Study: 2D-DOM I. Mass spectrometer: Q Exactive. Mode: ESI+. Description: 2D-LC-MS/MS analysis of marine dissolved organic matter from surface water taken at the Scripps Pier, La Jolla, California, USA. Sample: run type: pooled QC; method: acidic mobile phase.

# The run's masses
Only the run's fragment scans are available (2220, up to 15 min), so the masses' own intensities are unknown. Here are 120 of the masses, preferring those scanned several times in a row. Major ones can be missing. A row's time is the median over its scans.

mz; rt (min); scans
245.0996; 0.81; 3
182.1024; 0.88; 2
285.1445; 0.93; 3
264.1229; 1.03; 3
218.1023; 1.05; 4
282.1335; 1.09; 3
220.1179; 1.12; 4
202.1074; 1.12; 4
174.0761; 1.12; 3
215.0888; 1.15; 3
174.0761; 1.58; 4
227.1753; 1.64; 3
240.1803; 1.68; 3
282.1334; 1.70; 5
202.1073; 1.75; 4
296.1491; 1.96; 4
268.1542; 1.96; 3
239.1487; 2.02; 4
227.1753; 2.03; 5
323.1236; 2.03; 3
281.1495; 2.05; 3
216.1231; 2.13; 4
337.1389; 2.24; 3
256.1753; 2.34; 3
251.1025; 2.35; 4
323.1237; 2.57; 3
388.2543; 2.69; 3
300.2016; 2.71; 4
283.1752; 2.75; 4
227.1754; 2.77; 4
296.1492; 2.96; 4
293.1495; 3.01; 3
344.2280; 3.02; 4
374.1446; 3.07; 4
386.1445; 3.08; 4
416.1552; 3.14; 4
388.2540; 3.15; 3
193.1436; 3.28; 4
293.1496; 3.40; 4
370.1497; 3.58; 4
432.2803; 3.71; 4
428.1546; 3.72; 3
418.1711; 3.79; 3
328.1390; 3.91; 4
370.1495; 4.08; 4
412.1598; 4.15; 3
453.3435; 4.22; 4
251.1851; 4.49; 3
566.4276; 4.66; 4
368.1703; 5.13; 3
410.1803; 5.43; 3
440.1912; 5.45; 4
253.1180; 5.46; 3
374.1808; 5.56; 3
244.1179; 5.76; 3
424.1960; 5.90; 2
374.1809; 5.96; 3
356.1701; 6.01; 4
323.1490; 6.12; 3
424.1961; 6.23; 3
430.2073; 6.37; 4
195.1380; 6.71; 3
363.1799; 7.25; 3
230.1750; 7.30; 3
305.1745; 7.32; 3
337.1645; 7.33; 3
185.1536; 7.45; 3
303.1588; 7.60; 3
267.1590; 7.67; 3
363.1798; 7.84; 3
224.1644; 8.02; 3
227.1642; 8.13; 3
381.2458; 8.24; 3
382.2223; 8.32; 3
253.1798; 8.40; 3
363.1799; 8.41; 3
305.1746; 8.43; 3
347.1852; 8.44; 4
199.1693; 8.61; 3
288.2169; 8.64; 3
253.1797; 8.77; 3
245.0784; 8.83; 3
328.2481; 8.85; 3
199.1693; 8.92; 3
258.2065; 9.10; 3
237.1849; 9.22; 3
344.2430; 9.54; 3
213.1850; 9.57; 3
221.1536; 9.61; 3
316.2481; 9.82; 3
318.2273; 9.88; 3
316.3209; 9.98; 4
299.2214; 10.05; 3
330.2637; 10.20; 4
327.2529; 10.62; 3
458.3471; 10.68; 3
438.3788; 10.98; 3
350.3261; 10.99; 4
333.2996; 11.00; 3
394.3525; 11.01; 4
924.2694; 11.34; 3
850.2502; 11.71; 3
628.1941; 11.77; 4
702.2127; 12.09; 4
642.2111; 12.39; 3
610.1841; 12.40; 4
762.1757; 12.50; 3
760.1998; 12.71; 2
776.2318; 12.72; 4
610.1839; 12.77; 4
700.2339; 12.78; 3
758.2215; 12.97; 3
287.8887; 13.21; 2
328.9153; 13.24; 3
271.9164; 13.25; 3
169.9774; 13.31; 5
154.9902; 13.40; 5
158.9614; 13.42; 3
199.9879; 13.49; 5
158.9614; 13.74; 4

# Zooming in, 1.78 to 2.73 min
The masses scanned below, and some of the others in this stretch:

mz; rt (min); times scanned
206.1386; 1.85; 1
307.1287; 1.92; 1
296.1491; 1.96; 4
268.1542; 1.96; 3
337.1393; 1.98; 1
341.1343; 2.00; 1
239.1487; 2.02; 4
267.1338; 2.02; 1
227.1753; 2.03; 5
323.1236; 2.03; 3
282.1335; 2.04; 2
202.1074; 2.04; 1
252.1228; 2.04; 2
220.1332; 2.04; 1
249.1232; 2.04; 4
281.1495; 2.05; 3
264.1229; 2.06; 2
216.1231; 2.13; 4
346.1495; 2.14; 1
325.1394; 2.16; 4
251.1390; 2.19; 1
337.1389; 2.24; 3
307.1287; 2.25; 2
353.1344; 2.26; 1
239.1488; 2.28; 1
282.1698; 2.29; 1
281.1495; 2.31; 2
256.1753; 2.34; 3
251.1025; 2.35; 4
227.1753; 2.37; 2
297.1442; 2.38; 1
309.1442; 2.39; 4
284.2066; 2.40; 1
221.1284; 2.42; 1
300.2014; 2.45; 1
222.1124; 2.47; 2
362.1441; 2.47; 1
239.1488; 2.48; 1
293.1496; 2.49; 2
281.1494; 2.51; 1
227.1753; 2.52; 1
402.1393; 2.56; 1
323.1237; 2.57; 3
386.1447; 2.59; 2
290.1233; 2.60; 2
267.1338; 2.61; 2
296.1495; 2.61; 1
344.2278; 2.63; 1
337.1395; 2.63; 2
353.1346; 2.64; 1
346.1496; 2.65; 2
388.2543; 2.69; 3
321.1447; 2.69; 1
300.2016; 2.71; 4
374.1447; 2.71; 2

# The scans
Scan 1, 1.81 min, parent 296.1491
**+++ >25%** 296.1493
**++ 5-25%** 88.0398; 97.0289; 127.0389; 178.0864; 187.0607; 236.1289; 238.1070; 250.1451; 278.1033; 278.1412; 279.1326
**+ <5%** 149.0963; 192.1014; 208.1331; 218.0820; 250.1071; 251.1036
Ion formula C15H22NO5+; adduct and structure open. This scan alone may not settle the call. (p = 0.97).
Annotated peaks: 88.0398: C3H6NO2+; 97.0289: C5H5O2+; 127.0389: C6H7O3+; 149.0963: C10H13O+; 178.0864: C10H12NO2+; 187.0607: C8H11O5+; 208.1331: C12H18NO2+; 218.0820: C12H12NO3+; 236.1289: C13H18NO3+; 250.1071: C13H16NO4+; 250.1451: C14H20NO3+; 296.1493: C15H22NO5+ precursor

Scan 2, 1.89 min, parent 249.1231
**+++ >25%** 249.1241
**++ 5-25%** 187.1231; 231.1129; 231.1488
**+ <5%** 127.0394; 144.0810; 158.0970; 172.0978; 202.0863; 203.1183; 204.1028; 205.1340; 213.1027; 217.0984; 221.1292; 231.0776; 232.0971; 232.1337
Ion C13H17N2O3+, likely [M+H]+ of C13H16N2O3; structure open. (p = 0.88).
Annotated peaks: 127.0394: C6H7O3+; 144.0810: C10H10N+; 158.0970: C11H12N+; 172.0978: C8H14NO3+; 187.1231: C12H15N2+; 202.0863: C12H12NO2+; 203.1183: C12H15N2O+; 204.1028: C12H14NO2+; 205.1340: C12H17N2O+; 213.1027: C13H13N2O+; 217.0984: C12H13N2O2+; 221.1292: C12H17N2O2+; 231.1129: C13H15N2O2+; 232.0971: C13H14NO3+; 249.1241: C13H17N2O3+ precursor

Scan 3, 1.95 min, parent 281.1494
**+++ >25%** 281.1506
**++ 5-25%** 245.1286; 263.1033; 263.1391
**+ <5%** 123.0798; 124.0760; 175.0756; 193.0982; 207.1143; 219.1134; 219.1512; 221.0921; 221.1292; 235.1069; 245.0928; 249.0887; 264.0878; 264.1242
Ion formula C14H21N2O4+; adduct and structure open. (p = 0.95).
Annotated peaks: 123.0798: C8H11O+; 124.0760: C7H10NO+; 175.0756: C11H11O2+; 193.0982: C10H13N2O2+; 207.1143: C11H15N2O2+; 219.1134: C12H15N2O2+; 221.0921: C11H13N2O3+; 221.1292: C12H17N2O2+; 245.1286: C14H17N2O2+; 263.1391: C14H19N2O3+; 264.1242: C14H18NO4+; 281.1506: C14H21N2O4+ precursor

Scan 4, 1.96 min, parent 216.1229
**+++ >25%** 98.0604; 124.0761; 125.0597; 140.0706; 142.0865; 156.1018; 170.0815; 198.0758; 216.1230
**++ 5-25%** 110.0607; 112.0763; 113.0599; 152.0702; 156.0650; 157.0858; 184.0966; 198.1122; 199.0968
Ion formula C10H18NO4+; adduct and structure open. (p = 1.00).
Annotated peaks: 98.0604: C5H8NO+; 110.0607: C6H8NO+; 112.0763: C6H10NO+; 113.0599: C6H9O2+; 124.0761: C7H10NO+; 125.0597: C7H9O2+; 140.0706: C7H10NO2+; 142.0865: C7H12NO2+; 152.0702: C8H10NO2+; 156.0650: C7H10NO3+; 156.1018: C8H14NO2+; 157.0858: C8H13O3+; 170.0815: C8H12NO3+; 184.0966: C9H14NO3+; 198.1122: C10H16NO3+; 199.0968: C10H15O4+; 216.1230: C10H18NO4+ precursor

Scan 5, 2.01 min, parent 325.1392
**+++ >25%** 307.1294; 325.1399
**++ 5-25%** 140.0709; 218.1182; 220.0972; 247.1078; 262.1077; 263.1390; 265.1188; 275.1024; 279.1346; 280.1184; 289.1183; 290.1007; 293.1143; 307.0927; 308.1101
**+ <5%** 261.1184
Ion C15H21N2O6+, likely [M+H]+ of C15H20N2O6; structure open. (p = 0.73).
Annotated peaks: 140.0709: C7H10NO2+; 218.1182: C13H16NO2+; 220.0972: C12H14NO3+; 247.1078: C13H15N2O3+; 262.1077: C14H16NO4+; 263.1390: C14H19N2O3+; 265.1188: C13H17N2O4+; 279.1346: C14H19N2O4+; 280.1184: C14H18NO5+; 289.1183: C15H17N2O4+; 293.1143: C14H17N2O5+; 307.1294: C15H19N2O5+; 325.1399: C15H21N2O6+ precursor

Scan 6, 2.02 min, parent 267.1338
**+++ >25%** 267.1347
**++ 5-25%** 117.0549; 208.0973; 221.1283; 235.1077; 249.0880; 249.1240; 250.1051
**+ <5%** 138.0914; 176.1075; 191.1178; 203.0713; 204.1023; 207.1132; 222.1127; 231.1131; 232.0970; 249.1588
Ion formula C13H19N2O4+; adduct and structure open. (p = 0.95).
Annotated peaks: 117.0549: C5H9O3+; 138.0914: C8H12NO+; 176.1075: C11H14NO+; 191.1178: C11H15N2O+; 203.0713: C12H11O3+; 204.1023: C12H14NO2+; 207.1132: C11H15N2O2+; 208.0973: C11H14NO3+; 221.1283: C12H17N2O2+; 222.1127: C12H16NO3+; 231.1131: C13H15N2O2+; 232.0970: C13H14NO3+; 235.1077: C12H15N2O3+; 249.1240: C13H17N2O3+; 267.1347: C13H19N2O4+ precursor

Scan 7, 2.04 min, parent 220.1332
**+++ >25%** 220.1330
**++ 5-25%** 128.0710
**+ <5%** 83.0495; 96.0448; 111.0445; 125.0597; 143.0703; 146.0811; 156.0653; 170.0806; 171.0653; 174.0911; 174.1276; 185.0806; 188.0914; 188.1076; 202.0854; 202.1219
Ion formula C13H18NO2+; adduct and structure open. (p = 0.98).
Possible structures for C13H17NO2 [M+H]+ (probability): Pethidinic acid, CN1CCC(C(=O)O)(c2ccccc2)CC1 (22%); something else (78%)
Annotated peaks: 83.0495: C5H7O+; 96.0448: C5H6NO+; 111.0445: C6H7O2+; 125.0597: C7H9O2+; 128.0710: C6H10NO2+; 174.0911: C11H12NO+; 174.1276: C12H16N+; 188.1076: C12H14NO+; 220.1330: C13H18NO2+ precursor

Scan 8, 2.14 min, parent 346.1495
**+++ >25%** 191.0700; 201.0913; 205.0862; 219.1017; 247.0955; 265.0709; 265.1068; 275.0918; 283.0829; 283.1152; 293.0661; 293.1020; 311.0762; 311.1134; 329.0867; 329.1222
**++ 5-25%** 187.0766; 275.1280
Ion C15H24NO8+, likely [M+NH4]+ of C15H20O8; structure open. (p = 0.93).
Annotated peaks: 187.0766: C12H11O2+; 201.0913: C13H13O2+; 205.0862: C12H13O3+; 219.1017: C13H15O3+; 265.0709: C13H13O6+; 265.1068: C14H17O5+; 275.0918: C15H15O5+; 283.0829: C13H15O7+; 293.1020: C15H17O6+; 311.1134: C15H19O7+

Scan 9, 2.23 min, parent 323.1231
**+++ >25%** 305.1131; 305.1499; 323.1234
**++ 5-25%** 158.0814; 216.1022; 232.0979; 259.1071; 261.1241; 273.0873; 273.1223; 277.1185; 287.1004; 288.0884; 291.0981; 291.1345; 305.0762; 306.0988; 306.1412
Ion formula C15H19N2O6+; adduct and structure open. (p = 0.99).
Annotated peaks: 158.0814: C7H12NO3+; 216.1022: C13H14NO2+; 232.0979: C13H14NO3+; 261.1241: C14H17N2O3+; 273.0873: C14H13N2O4+; 277.1185: C14H17N2O4+; 291.0981: C14H15N2O5+; 305.1131: C15H17N2O5+; 306.0988: C15H16NO6+; 323.1234: C15H19N2O6+ precursor

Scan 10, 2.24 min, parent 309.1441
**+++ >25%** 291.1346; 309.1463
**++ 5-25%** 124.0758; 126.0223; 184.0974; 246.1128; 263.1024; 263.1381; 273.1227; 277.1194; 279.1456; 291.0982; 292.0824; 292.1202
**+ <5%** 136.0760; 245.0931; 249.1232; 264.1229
Ion formula C15H21N2O5+; adduct and structure open. (p = 0.98).
Annotated peaks: 124.0758: C7H10NO+; 136.0760: C8H10NO+; 184.0974: C9H14NO3+; 245.0931: C13H13N2O3+; 246.1128: C14H16NO3+; 249.1232: C13H17N2O3+; 263.1024: C13H15N2O4+; 264.1229: C14H18NO4+; 277.1194: C14H17N2O4+; 291.1346: C15H19N2O4+; 309.1463: C15H21N2O5+ precursor

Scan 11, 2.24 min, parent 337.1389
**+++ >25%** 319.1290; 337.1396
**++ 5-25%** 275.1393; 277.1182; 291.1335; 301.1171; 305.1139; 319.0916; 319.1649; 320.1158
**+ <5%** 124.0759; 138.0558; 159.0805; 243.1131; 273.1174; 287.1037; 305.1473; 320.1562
Ion formula C16H21N2O6+; adduct and structure open. (p = 0.99).
Annotated peaks: 124.0759: C7H10NO+; 138.0558: C7H8NO2+; 159.0805: C11H11O+; 243.1131: C14H15N2O2+; 275.1393: C15H19N2O3+; 277.1182: C14H17N2O4+; 287.1037: C15H15N2O4+; 305.1139: C15H17N2O5+; 319.1290: C16H19N2O5+; 337.1396: C16H21N2O6+ precursor

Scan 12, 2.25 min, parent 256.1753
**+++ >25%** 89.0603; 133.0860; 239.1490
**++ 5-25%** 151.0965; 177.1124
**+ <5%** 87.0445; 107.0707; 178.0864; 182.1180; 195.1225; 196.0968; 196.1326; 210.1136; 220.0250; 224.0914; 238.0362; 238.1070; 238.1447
Likely pentaethylene glycol, OCCOCCOCCOCCOCCO (C10H22O6, [M+NH4]+). (p = 0.90). Class: Organooxygen compounds.
Possible structures for C10H22O6 [M+NH4]+ (probability): pentaethylene glycol, OCCOCCOCCOCCOCCO (90%); something else (10%)
Annotated peaks: 89.0603: C4H9O2+ (piece *CCOCCO); 133.0860: C6H13O3+ (piece *CCOCCOCCO); 151.0965: C6H15O4+ (piece *OCCOCCOCCO); 177.1124: C8H17O4+ (piece *CCOCCOCCOCCO); 195.1225: C8H19O5+ (piece *OCCOCCOCCOCCO); 239.1490: C10H23O6+

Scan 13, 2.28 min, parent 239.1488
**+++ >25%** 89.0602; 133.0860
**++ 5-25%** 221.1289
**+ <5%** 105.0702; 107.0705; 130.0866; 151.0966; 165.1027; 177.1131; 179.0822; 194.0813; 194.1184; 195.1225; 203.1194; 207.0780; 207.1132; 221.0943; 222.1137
Elutes with scan 12, and the two masses fit one molecule, C10H22O6, as [M+NH4]+ there and [M+H]+ here. Likely pentaethylene glycol, OCCOCCOCCOCCOCCO (C10H22O6, [M+H]+). (p = 0.81). Class: Organooxygen compounds.
Possible structures for C10H22O6 [M+H]+ (probability): pentaethylene glycol, OCCOCCOCCOCCOCCO (81%); something else (19%)
Annotated peaks: 89.0602: C4H9O2+ (piece *CCOCCO); 133.0860: C6H13O3+ (piece *CCOCCOCCO); 177.1131: C8H17O4+ (piece *CCOCCOCCOCCO)

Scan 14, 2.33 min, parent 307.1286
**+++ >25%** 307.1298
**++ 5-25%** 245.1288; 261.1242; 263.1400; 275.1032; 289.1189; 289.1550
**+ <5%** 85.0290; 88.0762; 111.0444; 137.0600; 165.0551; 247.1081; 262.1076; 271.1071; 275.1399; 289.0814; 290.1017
Ion formula C15H19N2O5+; adduct and structure open. (p = 1.00).
Annotated peaks: 85.0290: C4H5O2+; 88.0762: C4H10NO+; 111.0444: C6H7O2+; 137.0600: C8H9O2+; 165.0551: C9H9O3+; 245.1288: C14H17N2O2+; 247.1081: C13H15N2O3+; 261.1242: C14H17N2O3+; 262.1076: C14H16NO4+; 263.1400: C14H19N2O3+; 275.1032: C14H15N2O4+; 289.1189: C15H17N2O4+; 307.1298: C15H19N2O5+ precursor

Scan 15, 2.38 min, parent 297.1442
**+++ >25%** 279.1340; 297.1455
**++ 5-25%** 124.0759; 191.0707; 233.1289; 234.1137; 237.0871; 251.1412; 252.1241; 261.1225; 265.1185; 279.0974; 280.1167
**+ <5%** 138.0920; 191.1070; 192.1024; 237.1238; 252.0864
Ion formula C14H21N2O5+; adduct and structure open. (p = 0.98).
Annotated peaks: 124.0759: C7H10NO+; 138.0920: C8H12NO+; 191.0707: C11H11O3+; 191.1070: C12H15O2+; 192.1024: C11H14NO2+; 233.1289: C13H17N2O2+; 234.1137: C13H16NO3+; 237.0871: C11H13N2O4+; 237.1238: C12H17N2O3+; 252.0864: C12H14NO5+; 252.1241: C13H18NO4+; 265.1185: C13H17N2O4+; 279.1340: C14H19N2O4+; 297.1455: C14H21N2O5+ precursor

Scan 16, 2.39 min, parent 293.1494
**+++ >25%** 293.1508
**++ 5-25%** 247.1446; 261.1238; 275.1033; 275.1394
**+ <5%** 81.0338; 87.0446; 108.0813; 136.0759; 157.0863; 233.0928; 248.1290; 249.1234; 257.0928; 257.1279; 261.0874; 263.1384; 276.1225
Ion formula C15H21N2O4+; adduct and structure open. (p = 1.00).
Annotated peaks: 81.0338: C5H5O+; 87.0446: C4H7O2+; 108.0813: C7H10N+; 136.0759: C8H10NO+; 157.0863: C8H13O3+; 233.0928: C12H13N2O3+; 247.1446: C14H19N2O2+; 248.1290: C14H18NO3+; 249.1234: C13H17N2O3+; 261.1238: C14H17N2O3+; 275.1394: C15H19N2O3+; 293.1508: C15H21N2O4+ precursor

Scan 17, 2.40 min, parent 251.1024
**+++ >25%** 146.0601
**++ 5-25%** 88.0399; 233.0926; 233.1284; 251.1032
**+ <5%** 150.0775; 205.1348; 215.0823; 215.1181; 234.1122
Ion C12H15N2O4+, likely [M+H]+ of C12H14N2O4; structure open. (p = 0.79).
Possible structures for C12H14N2O4 [M+H]+ (probability): COC(=O)C(N)CC1(O)C(=O)Nc2ccccc21 (in silico) (10%); something else (90%)
Annotated peaks: 88.0399: C3H6NO2+; 146.0601: C9H8NO+; 215.0823: C12H11N2O2+; 233.0926: C12H13N2O3+; 251.1032: C12H15N2O4+ precursor

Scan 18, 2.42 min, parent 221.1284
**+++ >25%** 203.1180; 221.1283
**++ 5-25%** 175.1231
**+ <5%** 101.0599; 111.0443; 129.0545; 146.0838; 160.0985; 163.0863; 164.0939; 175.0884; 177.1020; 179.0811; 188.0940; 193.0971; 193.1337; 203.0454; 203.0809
Ion C12H17N2O2+, likely [M+H]+ of C12H16N2O2; structure open. (p = 0.75).
Annotated peaks: 101.0599: C5H9O2+; 111.0443: C6H7O2+; 146.0838: C9H10N2+•; 175.1231: C11H15N2+; 177.1020: C10H13N2O+; 193.0971: C10H13N2O2+; 193.1337: C11H17N2O+; 203.1180: C12H15N2O+; 221.1283: C12H17N2O2+ precursor

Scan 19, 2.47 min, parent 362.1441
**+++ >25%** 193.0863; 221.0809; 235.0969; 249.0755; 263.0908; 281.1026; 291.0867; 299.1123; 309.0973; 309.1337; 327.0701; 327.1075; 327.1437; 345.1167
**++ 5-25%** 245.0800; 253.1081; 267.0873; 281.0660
Ion C15H24NO9+, likely [M+NH4]+ of C15H20O9; structure open. (p = 0.94).
Annotated peaks: 193.0863: C11H13O3+; 221.0809: C12H13O4+; 235.0969: C13H15O4+; 249.0755: C13H13O5+; 253.1081: C13H17O5+; 267.0873: C13H15O6+; 281.0660: C13H13O7+; 281.1026: C14H17O6+; 291.0867: C15H15O6+; 299.1123: C14H19O7+; 309.0973: C15H17O7+; 327.1075: C15H19O8+

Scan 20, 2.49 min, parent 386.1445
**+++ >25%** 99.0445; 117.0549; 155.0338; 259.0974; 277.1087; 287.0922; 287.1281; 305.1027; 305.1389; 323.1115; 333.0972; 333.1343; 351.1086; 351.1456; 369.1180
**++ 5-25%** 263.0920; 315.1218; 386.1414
Ion formula C17H24NO9+; adduct and structure open. (p = 1.00).
Annotated peaks: 99.0445: C5H7O2+; 117.0549: C5H9O3+; 155.0338: C7H7O4+; 259.0974: C15H15O4+; 263.0920: C14H15O5+; 277.1087: C15H17O5+; 287.0922: C16H15O5+; 305.1027: C16H17O6+; 333.0972: C17H17O7+; 351.1086: C17H19O8+; 369.1180: C17H21O9+; 386.1414: C17H24NO9+ precursor

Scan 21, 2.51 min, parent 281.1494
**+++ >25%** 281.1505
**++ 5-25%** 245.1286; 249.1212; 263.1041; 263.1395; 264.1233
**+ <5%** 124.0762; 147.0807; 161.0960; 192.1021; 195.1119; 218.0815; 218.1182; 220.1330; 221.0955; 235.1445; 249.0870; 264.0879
Ion formula C14H21N2O4+; adduct and structure open. (p = 1.00).
Annotated peaks: 124.0762: C7H10NO+; 147.0807: C10H11O+; 161.0960: C11H13O+; 192.1021: C11H14NO2+; 218.0815: C12H12NO3+; 218.1182: C13H16NO2+; 220.1330: C13H18NO2+; 235.1445: C13H19N2O2+; 245.1286: C14H17N2O2+; 263.1395: C14H19N2O3+; 264.1233: C14H18NO4+; 281.1505: C14H21N2O4+ precursor

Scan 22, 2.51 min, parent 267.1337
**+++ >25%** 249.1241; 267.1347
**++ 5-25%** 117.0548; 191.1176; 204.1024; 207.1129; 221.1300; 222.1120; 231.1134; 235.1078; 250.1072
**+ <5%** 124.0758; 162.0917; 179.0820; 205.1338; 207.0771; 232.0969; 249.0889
Ion formula C13H19N2O4+; adduct and structure open. (p = 0.95).
Annotated peaks: 117.0548: C5H9O3+; 124.0758: C7H10NO+; 162.0917: C10H12NO+; 179.0820: C9H11N2O2+; 191.1176: C11H15N2O+; 204.1024: C12H14NO2+; 205.1338: C12H17N2O+; 207.0771: C10H11N2O3+; 207.1129: C11H15N2O2+; 221.1300: C12H17N2O2+; 231.1134: C13H15N2O2+; 232.0969: C13H14NO3+; 235.1078: C12H15N2O3+; 249.1241: C13H17N2O3+; 250.1072: C13H16NO4+; 267.1347: C13H19N2O4+ precursor

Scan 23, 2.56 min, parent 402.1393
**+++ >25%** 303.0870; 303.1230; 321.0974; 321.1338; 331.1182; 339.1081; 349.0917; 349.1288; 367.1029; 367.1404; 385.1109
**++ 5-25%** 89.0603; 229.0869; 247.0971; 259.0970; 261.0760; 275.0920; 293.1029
Ion C17H24NO10+, likely [M+NH4]+ of C17H20O10; structure open. (p = 0.95).
Annotated peaks: 89.0603: C4H9O2+; 229.0869: C14H13O3+; 247.0971: C14H15O4+; 259.0970: C15H15O4+; 261.0760: C14H13O5+; 275.0920: C15H15O5+; 293.1029: C15H17O6+; 303.0870: C16H15O6+; 321.0974: C16H17O7+; 339.1081: C16H19O8+; 349.0917: C17H17O8+; 367.1029: C17H19O9+

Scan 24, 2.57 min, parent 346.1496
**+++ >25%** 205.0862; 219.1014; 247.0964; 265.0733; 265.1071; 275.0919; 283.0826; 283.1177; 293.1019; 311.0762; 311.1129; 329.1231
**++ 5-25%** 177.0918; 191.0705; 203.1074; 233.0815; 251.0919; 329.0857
Ion C15H24NO8+, likely [M+NH4]+ of C15H20O8; structure open. (p = 0.98).
Annotated peaks: 177.0918: C11H13O2+; 203.1074: C13H15O2+; 205.0862: C12H13O3+; 219.1014: C13H15O3+; 233.0815: C13H13O4+; 247.0964: C14H15O4+; 251.0919: C13H15O5+; 265.1071: C14H17O5+; 275.0919: C15H15O5+; 283.0826: C13H15O7+; 283.1177: C14H19O6+; 293.1019: C15H17O6+; 311.1129: C15H19O7+; 329.1231: C15H21O8+

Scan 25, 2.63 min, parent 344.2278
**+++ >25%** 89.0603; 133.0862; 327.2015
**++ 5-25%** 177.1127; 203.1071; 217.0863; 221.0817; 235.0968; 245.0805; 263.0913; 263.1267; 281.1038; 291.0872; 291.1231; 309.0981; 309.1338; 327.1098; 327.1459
Likely heptaethylene glycol, OCCOCCOCCOCCOCCOCCOCCO or a close isomer (C14H30O8, [M+NH4]+). (p = 0.89).
Possible structures for C14H30O8 [M+NH4]+ (probability): heptaethylene glycol, OCCOCCOCCOCCOCCOCCOCCO (14%); something else (86%)
Annotated peaks: 89.0603: C4H9O2+; 133.0862: C6H13O3+; 177.1127: C8H17O4+; 327.2015: C14H31O8+

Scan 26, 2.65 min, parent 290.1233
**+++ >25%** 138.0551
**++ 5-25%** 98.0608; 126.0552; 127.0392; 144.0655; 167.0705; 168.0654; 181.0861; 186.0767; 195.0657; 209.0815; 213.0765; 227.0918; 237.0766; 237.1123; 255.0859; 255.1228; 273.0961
Ion formula C12H20NO7+; adduct and structure open. (p = 1.00). Class: Organooxygen compounds.
Possible structures for C12H19NO7 [M+H]+ (probability): C=C(C)C(=O)OC1OC(CO)C(O)C(O)C1NC(C)=O (13%); CC(=O)N(C(=O)C1CC1)C1C(O)OC(CO)C(O)C1O (in silico) (4%); C=C(C)C(=O)OCC1OC(O)C(NC(C)=O)C(O)C1O (3%); something else (80%)
Annotated peaks: 98.0608: C5H8NO+; 126.0552: C6H8NO2+; 127.0392: C6H7O3+; 138.0551: C7H8NO2+; 144.0655: C6H10NO3+; 167.0705: C9H11O3+; 168.0654: C8H10NO3+; 181.0861: C10H13O3+; 186.0767: C8H12NO4+; 195.0657: C10H11O4+; 209.0815: C11H13O4+; 213.0765: C10H13O5+; 227.0918: C11H15O5+; 237.0766: C12H13O5+

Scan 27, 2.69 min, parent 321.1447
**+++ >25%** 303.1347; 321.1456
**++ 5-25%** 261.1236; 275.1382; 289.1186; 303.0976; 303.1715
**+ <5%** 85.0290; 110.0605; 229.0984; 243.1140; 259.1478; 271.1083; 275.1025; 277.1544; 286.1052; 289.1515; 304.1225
Ion formula C16H21N2O5+; adduct and structure open. (p = 1.00).
Annotated peaks: 85.0290: C4H5O2+; 110.0605: C6H8NO+; 229.0984: C13H13N2O2+; 243.1140: C14H15N2O2+; 261.1236: C14H17N2O3+; 271.1083: C15H15N2O3+; 275.1025: C14H15N2O4+; 277.1544: C15H21N2O3+; 289.1186: C15H17N2O4+; 303.1347: C16H19N2O4+; 321.1456: C16H21N2O5+ precursor

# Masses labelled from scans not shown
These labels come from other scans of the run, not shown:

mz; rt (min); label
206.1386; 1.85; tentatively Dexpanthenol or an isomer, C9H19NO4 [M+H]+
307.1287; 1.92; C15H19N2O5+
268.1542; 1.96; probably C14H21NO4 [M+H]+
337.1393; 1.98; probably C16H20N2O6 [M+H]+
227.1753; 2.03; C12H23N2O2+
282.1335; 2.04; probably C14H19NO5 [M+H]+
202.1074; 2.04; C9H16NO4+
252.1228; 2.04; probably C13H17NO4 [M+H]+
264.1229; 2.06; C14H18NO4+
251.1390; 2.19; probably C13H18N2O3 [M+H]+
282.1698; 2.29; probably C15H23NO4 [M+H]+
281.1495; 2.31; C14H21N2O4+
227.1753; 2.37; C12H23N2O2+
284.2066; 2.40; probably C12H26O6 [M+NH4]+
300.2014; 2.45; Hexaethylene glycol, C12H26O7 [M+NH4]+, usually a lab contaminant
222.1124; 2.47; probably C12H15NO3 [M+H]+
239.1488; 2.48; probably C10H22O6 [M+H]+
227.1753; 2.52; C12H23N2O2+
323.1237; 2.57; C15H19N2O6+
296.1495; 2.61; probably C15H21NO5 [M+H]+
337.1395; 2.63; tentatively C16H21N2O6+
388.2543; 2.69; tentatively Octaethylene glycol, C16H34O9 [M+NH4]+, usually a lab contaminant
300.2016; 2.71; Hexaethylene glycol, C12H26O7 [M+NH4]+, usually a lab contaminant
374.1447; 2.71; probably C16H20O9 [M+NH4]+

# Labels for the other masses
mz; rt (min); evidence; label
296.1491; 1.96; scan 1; probably C15H22NO5+
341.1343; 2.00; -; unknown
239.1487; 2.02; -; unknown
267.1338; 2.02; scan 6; C13H19N2O4+
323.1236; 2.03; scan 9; C15H19N2O6+
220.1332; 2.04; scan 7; C13H18NO2+
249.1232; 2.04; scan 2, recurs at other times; probably C13H16N2O3 [M+H]+ (perhaps background, or a peak's tail)
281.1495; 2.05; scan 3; C14H21N2O4+
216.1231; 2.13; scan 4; C10H18NO4+
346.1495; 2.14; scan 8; probably C15H20O8 [M+NH4]+
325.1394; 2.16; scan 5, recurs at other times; probably C15H20N2O6 [M+H]+ (perhaps background, or a peak's tail)
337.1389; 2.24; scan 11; C16H21N2O6+
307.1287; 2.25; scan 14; C15H19N2O5+
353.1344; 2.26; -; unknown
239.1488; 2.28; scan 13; likely pentaethylene glycol, C10H22O6 [M+H]+, usually a lab contaminant
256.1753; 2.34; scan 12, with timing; probably [M+NH4]+ of the molecule that gives 239.1488 (likely pentaethylene glycol), usually a lab contaminant
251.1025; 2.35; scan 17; probably C12H14N2O4 [M+H]+
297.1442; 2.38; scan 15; C14H21N2O5+
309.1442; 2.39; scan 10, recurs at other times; C15H21N2O5+ (perhaps background, or a peak's tail)
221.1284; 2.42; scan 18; probably C12H16N2O2 [M+H]+
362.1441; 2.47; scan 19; probably C15H20O9 [M+NH4]+
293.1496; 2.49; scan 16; C15H21N2O4+
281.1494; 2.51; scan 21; C14H21N2O4+
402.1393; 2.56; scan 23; probably C17H20O10 [M+NH4]+
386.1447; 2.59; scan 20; C17H24NO9+
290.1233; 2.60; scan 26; C12H20NO7+
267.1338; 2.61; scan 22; C13H19N2O4+
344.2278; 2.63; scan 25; likely heptaethylene glycol or an isomer, C14H30O8 [M+NH4]+, usually a lab contaminant
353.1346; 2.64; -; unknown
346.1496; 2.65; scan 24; probably C15H20O8 [M+NH4]+
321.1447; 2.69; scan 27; C16H21N2O5+

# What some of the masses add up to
- At 2.28 min, 2 masses probably come from one molecule, likely pentaethylene glycol (C10H22O6), usually a lab contaminant: 239.1488 [M+H]+ and 256.1753 [M+NH4]+.